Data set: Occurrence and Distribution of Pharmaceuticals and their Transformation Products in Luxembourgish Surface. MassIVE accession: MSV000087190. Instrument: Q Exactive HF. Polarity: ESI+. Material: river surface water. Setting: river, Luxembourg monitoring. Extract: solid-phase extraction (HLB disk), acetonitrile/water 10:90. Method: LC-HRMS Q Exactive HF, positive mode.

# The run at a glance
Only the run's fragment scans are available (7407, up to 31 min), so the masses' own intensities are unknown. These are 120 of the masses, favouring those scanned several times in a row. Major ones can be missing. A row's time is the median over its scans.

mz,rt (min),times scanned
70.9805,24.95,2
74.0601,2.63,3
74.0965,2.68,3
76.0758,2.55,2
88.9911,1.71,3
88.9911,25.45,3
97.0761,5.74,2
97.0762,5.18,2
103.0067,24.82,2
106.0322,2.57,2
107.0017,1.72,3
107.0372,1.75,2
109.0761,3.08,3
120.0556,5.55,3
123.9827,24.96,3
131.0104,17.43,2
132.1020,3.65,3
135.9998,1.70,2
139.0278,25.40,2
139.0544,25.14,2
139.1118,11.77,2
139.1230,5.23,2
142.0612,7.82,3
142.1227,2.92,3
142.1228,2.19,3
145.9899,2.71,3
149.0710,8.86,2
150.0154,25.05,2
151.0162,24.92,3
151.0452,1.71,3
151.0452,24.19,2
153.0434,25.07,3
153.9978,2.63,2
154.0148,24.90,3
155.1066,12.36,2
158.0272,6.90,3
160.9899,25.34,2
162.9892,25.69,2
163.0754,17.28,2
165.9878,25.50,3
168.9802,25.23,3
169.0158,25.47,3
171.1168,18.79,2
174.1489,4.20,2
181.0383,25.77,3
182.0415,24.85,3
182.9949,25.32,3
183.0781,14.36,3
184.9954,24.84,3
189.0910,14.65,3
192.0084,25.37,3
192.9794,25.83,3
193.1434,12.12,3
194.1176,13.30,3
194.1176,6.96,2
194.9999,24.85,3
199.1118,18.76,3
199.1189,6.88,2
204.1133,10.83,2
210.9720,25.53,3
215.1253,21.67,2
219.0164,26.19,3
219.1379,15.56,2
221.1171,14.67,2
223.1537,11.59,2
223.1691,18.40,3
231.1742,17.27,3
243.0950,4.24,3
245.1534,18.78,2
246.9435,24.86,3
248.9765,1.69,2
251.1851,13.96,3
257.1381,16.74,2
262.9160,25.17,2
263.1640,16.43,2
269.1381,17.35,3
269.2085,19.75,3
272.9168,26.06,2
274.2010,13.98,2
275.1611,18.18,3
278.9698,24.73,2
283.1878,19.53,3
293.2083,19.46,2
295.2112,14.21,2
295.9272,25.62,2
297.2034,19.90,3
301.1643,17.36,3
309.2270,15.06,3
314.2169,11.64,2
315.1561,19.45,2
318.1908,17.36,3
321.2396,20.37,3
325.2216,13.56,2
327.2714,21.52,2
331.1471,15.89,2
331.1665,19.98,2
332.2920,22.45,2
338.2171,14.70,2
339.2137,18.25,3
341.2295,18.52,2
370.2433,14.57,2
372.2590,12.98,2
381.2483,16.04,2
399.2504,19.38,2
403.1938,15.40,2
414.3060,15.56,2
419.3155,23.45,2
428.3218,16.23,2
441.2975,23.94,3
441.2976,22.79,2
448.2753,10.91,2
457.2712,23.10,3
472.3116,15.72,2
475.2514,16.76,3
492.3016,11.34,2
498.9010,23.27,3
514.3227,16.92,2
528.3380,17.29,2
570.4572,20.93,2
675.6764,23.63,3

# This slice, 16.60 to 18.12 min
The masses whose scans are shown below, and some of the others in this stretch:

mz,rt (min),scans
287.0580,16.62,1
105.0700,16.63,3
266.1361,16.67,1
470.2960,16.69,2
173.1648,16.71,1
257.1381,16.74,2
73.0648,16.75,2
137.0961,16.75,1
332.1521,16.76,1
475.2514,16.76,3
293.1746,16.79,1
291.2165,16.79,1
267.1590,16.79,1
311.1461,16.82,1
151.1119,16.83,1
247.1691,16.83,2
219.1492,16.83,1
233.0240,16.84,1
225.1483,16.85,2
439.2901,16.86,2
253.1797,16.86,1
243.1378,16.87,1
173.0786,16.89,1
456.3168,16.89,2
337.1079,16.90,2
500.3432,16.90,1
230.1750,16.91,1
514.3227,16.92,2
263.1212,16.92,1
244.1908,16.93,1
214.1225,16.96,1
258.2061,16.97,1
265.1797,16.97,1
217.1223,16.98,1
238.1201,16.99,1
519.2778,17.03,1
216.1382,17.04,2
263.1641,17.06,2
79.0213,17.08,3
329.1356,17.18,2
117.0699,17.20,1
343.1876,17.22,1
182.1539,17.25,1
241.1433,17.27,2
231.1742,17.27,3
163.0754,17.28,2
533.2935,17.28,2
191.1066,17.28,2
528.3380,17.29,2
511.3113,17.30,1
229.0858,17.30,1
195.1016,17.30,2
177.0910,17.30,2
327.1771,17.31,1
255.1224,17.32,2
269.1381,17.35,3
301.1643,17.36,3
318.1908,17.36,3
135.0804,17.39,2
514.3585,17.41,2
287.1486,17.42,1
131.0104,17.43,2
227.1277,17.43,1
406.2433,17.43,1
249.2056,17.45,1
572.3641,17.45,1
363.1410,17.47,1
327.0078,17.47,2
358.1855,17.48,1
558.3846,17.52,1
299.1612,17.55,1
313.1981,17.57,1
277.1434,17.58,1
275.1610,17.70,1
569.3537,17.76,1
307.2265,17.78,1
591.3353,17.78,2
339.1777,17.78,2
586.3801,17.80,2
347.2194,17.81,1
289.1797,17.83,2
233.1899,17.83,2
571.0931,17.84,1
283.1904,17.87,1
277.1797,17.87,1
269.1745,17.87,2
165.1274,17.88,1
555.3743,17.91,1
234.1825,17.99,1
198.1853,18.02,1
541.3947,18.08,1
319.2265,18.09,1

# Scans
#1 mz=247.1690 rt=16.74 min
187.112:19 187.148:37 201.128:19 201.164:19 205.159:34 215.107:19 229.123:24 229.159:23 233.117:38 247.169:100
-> Composition C16H23O2+; not identified further. (p = 0.99).
Peaks:
247.169 C16H23O2+ (precursor)
229.159 C16H21O+ loss of H2O
205.159 C14H21O+ loss of C2H2O
201.164 C15H21+ loss of CH2O2
201.128 C14H17O+ loss of C2H6O
187.148 C14H19+ loss of C2H4O2
187.112 C13H15O+ loss of C3H8O

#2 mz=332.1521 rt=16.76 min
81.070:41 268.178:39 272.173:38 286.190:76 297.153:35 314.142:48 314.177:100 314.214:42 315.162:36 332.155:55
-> Ion formula probably C15H26NO5S+. This scan alone may not settle the call.

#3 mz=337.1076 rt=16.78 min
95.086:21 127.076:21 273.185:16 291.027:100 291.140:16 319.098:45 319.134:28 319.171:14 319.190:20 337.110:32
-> Precursor loses H2O to 319.098. Low-mass fragments fit 127.076 C7H11O2+, 95.086 C7H11+. No formula scored well. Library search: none.

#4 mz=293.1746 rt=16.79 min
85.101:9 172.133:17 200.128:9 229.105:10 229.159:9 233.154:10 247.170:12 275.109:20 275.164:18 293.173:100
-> Precursor loses H2O to 275.164, CH2O2 to 247.170, C2H4O2 to 233.154, CH2O2 + H2O to 229.159. Low-mass fragments fit 172.133 C9H18NO2+, 85.101 C6H13+. No formula scored well. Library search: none.

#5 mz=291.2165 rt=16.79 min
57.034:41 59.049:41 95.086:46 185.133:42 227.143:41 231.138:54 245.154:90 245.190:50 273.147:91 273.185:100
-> Ion formula probably C15H31O5+. This scan alone may not settle the call.

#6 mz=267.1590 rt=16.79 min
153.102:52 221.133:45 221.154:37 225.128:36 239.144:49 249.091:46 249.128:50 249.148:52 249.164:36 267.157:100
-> Composition C15H23O4+; not identified further.

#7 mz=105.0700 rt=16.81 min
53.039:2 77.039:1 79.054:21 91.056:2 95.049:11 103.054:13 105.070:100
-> Composition C8H9+; not identified further.

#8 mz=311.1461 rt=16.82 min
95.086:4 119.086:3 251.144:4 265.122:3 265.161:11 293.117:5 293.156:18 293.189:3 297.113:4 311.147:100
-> Ion formula probably C14H24NaO6+. This spectrum alone may not be enough to confirm it.

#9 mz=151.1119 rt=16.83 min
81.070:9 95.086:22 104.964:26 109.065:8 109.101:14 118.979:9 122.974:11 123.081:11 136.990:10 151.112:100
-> Ion formula probably C10H15O+. (p = 0.56).
Peaks:
151.112 C10H15O+ (precursor)
123.081 C8H11O+ loss of C2H4
109.101 C8H13+ loss of C2H2O
109.065 C7H9O+ loss of C3H6
95.086 C7H11+ loss of C3H4O
81.070 C6H9+ loss of C4H6O

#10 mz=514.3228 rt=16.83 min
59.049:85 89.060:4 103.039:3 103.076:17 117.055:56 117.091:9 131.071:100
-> Ion C23H48NO11+, likely [M+NH4]+ of C23H44O11; structure open. (p = 0.90).
Peaks:
131.071 C6H11O3+
117.091 C6H13O2+
117.055 C5H9O3+
103.076 C5H11O2+
89.060 C4H9O2+
59.049 C3H7O+

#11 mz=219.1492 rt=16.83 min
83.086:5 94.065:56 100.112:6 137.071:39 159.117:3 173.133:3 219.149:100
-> [M+H]+ of C13H18N2O, probably 1-cyclohexyl-3-phenylurea, O=C(Nc1ccccc1)NC1CCCCC1. (p = 0.77). Class: Benzene and substituted derivatives.
Ranked candidates for C13H18N2O [M+H]+:
1-cyclohexyl-3-phenylurea, O=C(Nc1ccccc1)NC1CCCCC1 (77%)
other (23%)
Peaks:
219.149 C13H19N2O+ (precursor)
159.117 C12H15+ loss of CH4N2O
137.071 C7H9N2O+ loss of C6H10
100.112 C6H14N+
94.065 C6H8N+
83.086 C6H11+

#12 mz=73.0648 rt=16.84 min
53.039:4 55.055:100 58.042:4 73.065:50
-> Ion C4H9O+, likely [M+H]+ of C4H8O; structure open. (p = 0.95).
Ranked candidates for C4H8O [M+H]+:
Butanone, CCC(C)=O (47%)
2-methylpropanal, CC(C)C=O (11%)
other (42%)
Peaks:
73.065 C4H9O+ (precursor)
55.055 C4H7+ loss of H2O

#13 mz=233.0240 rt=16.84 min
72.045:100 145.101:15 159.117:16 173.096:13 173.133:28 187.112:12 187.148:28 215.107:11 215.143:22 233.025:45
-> Tentatively Diuron, CN(C)C(=O)Nc1ccc(Cl)c(Cl)c1 (C9H10Cl2N2O, [M+H]+).

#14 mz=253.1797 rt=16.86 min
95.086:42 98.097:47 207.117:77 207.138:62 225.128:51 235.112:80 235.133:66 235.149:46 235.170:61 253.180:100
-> Ion formula probably C15H25O3+. (p = 0.63).
Peaks:
253.180 C15H25O3+ (precursor)
235.170 C15H23O2+ loss of H2O
207.138 C13H19O2+ loss of C2H6O
95.086 C7H11+

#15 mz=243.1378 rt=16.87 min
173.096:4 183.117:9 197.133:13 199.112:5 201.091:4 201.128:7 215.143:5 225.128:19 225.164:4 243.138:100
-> Composition C16H19O2+; not identified further. (p = 1.00).
Peaks:
243.138 C16H19O2+ (precursor)
225.128 C16H17O+ loss of H2O
215.143 C15H19O+ loss of CO
201.128 C14H17O+ loss of C2H2O
201.091 C13H13O2+ loss of C3H6
199.112 C14H15O+ loss of C2H4O
197.133 C15H17+ loss of CH2O2
183.117 C14H15+ loss of C2H4O2
173.096 C12H13O+ loss of C4H6O

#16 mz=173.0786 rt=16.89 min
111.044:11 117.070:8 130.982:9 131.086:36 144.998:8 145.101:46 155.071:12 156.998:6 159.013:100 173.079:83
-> Ion formula probably C6H14NaO4+. Another ion of the same compound would help confirm this.

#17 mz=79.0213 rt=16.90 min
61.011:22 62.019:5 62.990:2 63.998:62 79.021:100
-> Dimethyl sulfoxide, C[S+](C)[O-]; C2H6OS, [M+H]+. No standard was run. (p = 0.90).
Ranked candidates for C2H6OS [M+H]+:
Dimethyl sulfoxide, C[S+](C)[O-] (90%)
other (10%)
Peaks:
79.021 C2H7OS+ (precursor)
61.011 C2H5S+ loss of H2O

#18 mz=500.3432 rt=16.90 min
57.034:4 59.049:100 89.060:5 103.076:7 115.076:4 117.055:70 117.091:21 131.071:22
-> Ion C23H50NO10+, likely [M+NH4]+ of C23H46O10; structure open. (p = 0.85).
Ranked candidates for C23H46O10 [M+NH4]+:
CC(O)COC(C)COC(C)COC(C)COC(C)COC(C)COC(C)COCC(=O)O (in silico) (14%)
CC(CO)OCC(C)OCC(C)OCC(C)OCC(C)OCC(C)OCC(C)OCC(=O)O (in silico) (4%)
other (82%)
Peaks:
131.071 C6H11O3+
117.091 C6H13O2+
117.055 C5H9O3+
103.076 C5H11O2+
89.060 C4H9O2+
59.049 C3H7O+

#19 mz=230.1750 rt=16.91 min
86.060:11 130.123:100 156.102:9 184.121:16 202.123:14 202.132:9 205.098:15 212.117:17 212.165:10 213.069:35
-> Tentatively Icaridin, CCC(C)OC(=O)N1CCCCC1CCO or a related isomer (C12H23NO3, [M+H]+). (p = 0.58). Class: Piperidines.
Ranked candidates for C12H23NO3 [M+H]+:
Icaridin, CCC(C)OC(=O)N1CCCCC1CCO (42%)
other (58%)
Peaks:
212.165 C12H22NO2+ loss of H2O
156.102 C8H14NO2+ loss of C4H10O
130.123 C7H16NO+
86.060 C4H8NO+

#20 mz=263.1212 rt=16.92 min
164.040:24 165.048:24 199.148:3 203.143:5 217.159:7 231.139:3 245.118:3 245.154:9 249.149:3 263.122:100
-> No formula scored well. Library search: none.

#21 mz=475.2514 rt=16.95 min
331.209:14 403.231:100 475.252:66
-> Ion C21H40NaO10+, likely [M+Na]+ of C21H40O10; structure open. (p = 0.84). Class: Carboxylic acids and derivatives.
Peaks:
475.252 C21H40NaO10+ (precursor)
403.231 C18H36NaO8+ loss of C3H4O2
331.209 C15H32NaO6+

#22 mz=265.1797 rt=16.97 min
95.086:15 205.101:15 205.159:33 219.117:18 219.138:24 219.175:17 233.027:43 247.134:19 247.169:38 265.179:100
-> Composition C16H25O3+; not identified further. (p = 0.99).
Peaks:
265.179 C16H25O3+ (precursor)
247.169 C16H23O2+ loss of H2O
219.175 C15H23O+ loss of CH2O2
219.138 C14H19O2+ loss of C2H6O
205.159 C14H21O+ loss of C2H4O2
95.086 C7H11+

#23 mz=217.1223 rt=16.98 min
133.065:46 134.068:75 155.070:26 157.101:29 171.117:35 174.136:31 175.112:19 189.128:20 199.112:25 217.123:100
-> Composition C14H17O2+; not identified further. (p = 0.99).
Peaks:
217.123 C14H17O2+ (precursor)
199.112 C14H15O+ loss of H2O
189.128 C13H17O+ loss of CO
175.112 C12H15O+ loss of C2H2O
171.117 C13H15+ loss of CH2O2
157.101 C12H13+ loss of C2H4O2
133.065 C9H9O+ loss of C5H8O

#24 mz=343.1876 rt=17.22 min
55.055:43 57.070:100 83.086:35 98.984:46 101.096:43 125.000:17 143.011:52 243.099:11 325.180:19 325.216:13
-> Ion C14H32O7P+, likely [M+H]+ of C14H31O7P; structure open. (p = 0.92). Class: Organic phosphoric acids and derivatives.
Peaks:
243.099 C8H20O6P+
143.011 C2H8O5P+
125.000 C2H6O4P+
101.096 C6H13O+
98.984 H4O4P+
83.086 C6H11+
57.070 C4H9+
55.055 C4H7+

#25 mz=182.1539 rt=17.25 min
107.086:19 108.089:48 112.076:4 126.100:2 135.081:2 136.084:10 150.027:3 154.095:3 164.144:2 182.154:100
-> Ion formula probably C11H20NO+.

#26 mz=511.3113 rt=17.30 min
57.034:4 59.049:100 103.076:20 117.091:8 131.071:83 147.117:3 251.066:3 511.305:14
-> Composition C24H47O11+; not identified further. (p = 0.98).
Peaks:
131.071 C6H11O3+
117.091 C6H13O2+
103.076 C5H11O2+
59.049 C3H7O+
57.034 C3H5O+

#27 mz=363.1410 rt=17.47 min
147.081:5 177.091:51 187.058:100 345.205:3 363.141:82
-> Ion C17H24NaO7+, likely [M+Na]+ of C17H24O7; structure open. (p = 0.91).
Peaks:
363.141 C17H24NaO7+ (precursor)
187.058 C6H12NaO5+
177.091 C11H13O2+
147.081 C10H11O+

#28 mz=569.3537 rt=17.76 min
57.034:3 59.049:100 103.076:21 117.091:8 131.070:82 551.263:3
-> Ion C27H53O12+, likely [M+H]+ of C27H52O12; structure open. (p = 0.75).
Peaks:
131.070 C6H11O3+
117.091 C6H13O2+
103.076 C5H11O2+
59.049 C3H7O+

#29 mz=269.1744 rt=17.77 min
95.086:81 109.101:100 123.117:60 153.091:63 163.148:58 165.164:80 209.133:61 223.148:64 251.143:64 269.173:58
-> Composition C15H25O4+; not identified further. (p = 0.98).
Peaks:
269.173 C15H25O4+ (precursor)
165.164 C12H21+
163.148 C12H19+
153.091 C9H13O2+
123.117 C9H15+
109.101 C8H13+
95.086 C7H11+

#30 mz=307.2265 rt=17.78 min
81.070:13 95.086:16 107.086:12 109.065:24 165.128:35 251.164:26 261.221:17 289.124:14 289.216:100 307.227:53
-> Composition C19H31O3+; not identified further. (p = 1.00).
Ranked candidates for C19H30O3 [M+H]+:
9-(3-methyl-5-pentylfuran-2-yl)non-8-enoic acid, CCCCCc1cc(C)c(C=CCCCCCCC(=O)O)o1 (17%)
other (83%)
Peaks:
307.227 C19H31O3+ (precursor)
289.216 C19H29O2+ loss of H2O
261.221 C18H29O+ loss of CH2O2
251.164 C15H23O3+ loss of C4H8
165.128 C11H17O+
109.065 C7H9O+
107.086 C8H11+
95.086 C7H11+
81.070 C6H9+

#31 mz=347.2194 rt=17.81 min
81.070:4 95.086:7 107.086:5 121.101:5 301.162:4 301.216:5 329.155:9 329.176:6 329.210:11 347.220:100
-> Ion formula probably C21H31O4+. (p = 0.78).
Peaks:
347.220 C21H31O4+ (precursor)
329.210 C21H29O3+ loss of H2O
301.216 C20H29O2+ loss of CH2O2
121.101 C9H13+
107.086 C8H11+
95.086 C7H11+
81.070 C6H9+

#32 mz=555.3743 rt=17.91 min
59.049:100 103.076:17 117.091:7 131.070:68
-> Composition C27H55O11+; not identified further. (p = 0.96).
Peaks:
131.070 C6H11O3+
117.091 C6H13O2+
103.076 C5H11O2+
59.049 C3H7O+

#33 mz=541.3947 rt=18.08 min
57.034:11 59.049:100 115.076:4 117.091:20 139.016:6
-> Neutral formula C27H56O10 ([M+H]+); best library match PPG (9), SMILES CC(O)COC(C)COC(C)COC(C)COC(C)COC(C)COC(C)COC(C)COC(C)CO. Belongs to Organic oxygen compounds > Organooxygen compounds.
Peaks:
117.091 C6H13O2+
115.076 C6H11O2+
59.049 C3H7O+
57.034 C3H5O+

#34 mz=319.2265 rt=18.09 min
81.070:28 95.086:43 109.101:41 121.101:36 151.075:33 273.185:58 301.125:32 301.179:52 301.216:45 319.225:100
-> Composition C20H31O3+; not identified further. (p = 1.00).
Ranked candidates:
Steviol, C=C1CC23CCC4C(C)(C(=O)O)CCCC4(C)C2CCC1(O)C3 as [M+H]+ (16%)
Pterokaurene L3, C=C1CC23CCC4C(C)(C(=O)O)CCCC4(C)C2(O)CCC1C3 as [M+H]+ (7%)
7alpha-Hydroxykaur-16-en-19-oic acid, C=C1CC23CC1CCC2C1(C)CCCC(C)(C(=O)O)C1CC3O as [M+H]+ (6%)
C=C1CCC2C(C)(C(=O)O)CCCC2(C)C1CCC(=CCO)CO as [M+H-H2O]+ (4%)
other (67%)
Peaks:
319.225 C20H31O3+ (precursor)
301.216 C20H29O2+ loss of H2O
273.185 C18H25O2+ loss of C2H6O
151.075 C9H11O2+
121.101 C9H13+
109.101 C8H13+
95.086 C7H11+
81.070 C6H9+

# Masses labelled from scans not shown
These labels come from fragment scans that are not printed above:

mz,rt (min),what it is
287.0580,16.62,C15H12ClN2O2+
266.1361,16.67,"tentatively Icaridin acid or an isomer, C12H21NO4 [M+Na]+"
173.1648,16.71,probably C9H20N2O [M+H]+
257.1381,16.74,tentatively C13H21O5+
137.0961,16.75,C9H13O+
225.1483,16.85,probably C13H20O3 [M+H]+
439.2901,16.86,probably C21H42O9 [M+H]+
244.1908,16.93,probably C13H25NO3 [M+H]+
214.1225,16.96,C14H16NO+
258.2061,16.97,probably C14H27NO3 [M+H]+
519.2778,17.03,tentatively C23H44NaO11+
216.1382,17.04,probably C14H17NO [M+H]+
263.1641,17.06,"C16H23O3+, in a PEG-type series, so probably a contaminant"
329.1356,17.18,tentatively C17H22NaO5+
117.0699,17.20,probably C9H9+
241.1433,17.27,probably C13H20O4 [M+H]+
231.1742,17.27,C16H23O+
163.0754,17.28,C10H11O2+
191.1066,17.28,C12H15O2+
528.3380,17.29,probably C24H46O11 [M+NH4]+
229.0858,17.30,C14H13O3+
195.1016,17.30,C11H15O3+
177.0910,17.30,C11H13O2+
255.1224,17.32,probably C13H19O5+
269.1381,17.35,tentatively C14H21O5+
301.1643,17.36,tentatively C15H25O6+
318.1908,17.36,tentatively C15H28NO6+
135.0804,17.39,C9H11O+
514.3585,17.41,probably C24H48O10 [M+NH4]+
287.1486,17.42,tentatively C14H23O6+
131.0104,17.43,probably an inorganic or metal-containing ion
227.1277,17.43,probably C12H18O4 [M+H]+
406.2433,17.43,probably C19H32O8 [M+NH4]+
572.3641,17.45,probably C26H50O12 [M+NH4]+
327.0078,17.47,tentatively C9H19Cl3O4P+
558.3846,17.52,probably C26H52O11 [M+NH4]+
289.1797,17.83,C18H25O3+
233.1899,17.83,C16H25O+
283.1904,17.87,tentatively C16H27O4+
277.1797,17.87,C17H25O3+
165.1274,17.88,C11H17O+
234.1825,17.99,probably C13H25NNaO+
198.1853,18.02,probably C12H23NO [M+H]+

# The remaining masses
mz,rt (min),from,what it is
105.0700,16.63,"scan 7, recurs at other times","probably C8H9+ (perhaps background, or a peak's tail)"
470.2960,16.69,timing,probably [M+NH4]+ of the molecule that gives 475.2514 (C21H40O10)
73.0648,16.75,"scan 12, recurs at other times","probably C4H8O [M+H]+ (perhaps background, or a peak's tail)"
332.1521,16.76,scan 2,tentatively C15H26NO5S+
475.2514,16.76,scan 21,probably C21H40O10 [M+Na]+
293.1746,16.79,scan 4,unlabelled
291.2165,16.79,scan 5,tentatively C15H31O5+
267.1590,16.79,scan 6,probably C15H23O4+
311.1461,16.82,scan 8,tentatively C14H24NaO6+
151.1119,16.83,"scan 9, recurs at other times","tentatively C10H15O+ (perhaps background, or a peak's tail)"
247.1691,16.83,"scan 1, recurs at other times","C16H23O2+ (perhaps background, or a peak's tail)"
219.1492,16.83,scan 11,"likely 1-cyclohexyl-3-phenylurea, C13H18N2O [M+H]+"
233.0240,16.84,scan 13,"tentatively Diuron, C9H10Cl2N2O [M+H]+"
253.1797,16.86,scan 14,tentatively C15H25O3+
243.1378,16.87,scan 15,C16H19O2+
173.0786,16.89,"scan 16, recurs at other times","tentatively C6H14NaO4+ (perhaps background, or a peak's tail)"
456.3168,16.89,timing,probably [M+NH4]+ of the molecule that gives 439.2901 (C21H42O9)
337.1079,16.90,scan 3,unlabelled
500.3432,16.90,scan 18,probably C23H46O10 [M+NH4]+
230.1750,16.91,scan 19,"tentatively Icaridin or an isomer, C12H23NO3 [M+H]+"
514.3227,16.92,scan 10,probably C23H44O11 [M+NH4]+
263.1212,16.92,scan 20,unlabelled
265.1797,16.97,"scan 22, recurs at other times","C16H25O3+ (perhaps background, or a peak's tail)"
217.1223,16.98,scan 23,C14H17O2+
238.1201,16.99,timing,probably [M+Na]+ of the molecule that gives 216.1382 (C14H17NO)
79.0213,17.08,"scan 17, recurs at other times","Dimethyl sulfoxide, C2H6OS [M+H]+, usually a lab contaminant (perhaps background, or a peak's tail)"
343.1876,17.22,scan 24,probably C14H31O7P [M+H]+
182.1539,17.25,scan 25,tentatively C11H20NO+
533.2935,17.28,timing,probably [M+Na]+ of the molecule that gives 528.3380 (C24H46O11)
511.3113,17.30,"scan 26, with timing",probably [M+H]+ of the molecule that gives 528.3380 (C24H46O11)
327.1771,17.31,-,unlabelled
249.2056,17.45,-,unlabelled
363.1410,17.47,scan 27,probably C17H24O7 [M+Na]+
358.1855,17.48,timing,probably [M+NH4]+ of the molecule that gives 363.1410 (C17H24O7)
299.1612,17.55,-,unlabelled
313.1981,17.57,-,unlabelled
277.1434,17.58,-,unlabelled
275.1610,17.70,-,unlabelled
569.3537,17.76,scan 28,probably C27H52O12 [M+H]+
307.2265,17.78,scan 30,C19H31O3+
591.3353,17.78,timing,probably [M+Na]+ of the molecule that gives 569.3537 (C27H52O12)
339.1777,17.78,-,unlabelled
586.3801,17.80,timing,probably [M+NH4]+ of the molecule that gives 569.3537 (C27H52O12)
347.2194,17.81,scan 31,tentatively C21H31O4+
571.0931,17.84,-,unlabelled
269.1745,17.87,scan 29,C15H25O4+
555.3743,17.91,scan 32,C27H55O11+
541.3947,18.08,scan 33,"putatively PPG (9), C27H56O10 [M+H]+, usually a lab contaminant"
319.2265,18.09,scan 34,C20H31O3+

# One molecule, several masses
- At 16.76 min, 2 masses probably come from one molecule, C21H40O10: 475.2514 [M+Na]+ and 470.2960 [M+NH4]+.
- At 16.86 min, 2 masses probably come from one molecule, C21H42O9: 439.2901 [M+H]+ and 456.3168 [M+NH4]+.
- At 17.04 min, 2 masses probably come from one molecule, C14H17NO: 216.1382 [M+H]+ and 238.1201 [M+Na]+.
- At 17.29 min, 3 masses probably come from one molecule, C24H46O11: 528.3380 [M+NH4]+, 511.3113 [M+H]+ and 533.2935 [M+Na]+.
- At 17.47 min, 2 masses probably come from one molecule, C17H24O7: 363.1410 [M+Na]+ and 358.1855 [M+NH4]+.
- At 17.76 min, 3 masses probably come from one molecule, C27H52O12: 569.3537 [M+H]+, 591.3353 [M+Na]+ and 586.3801 [M+NH4]+.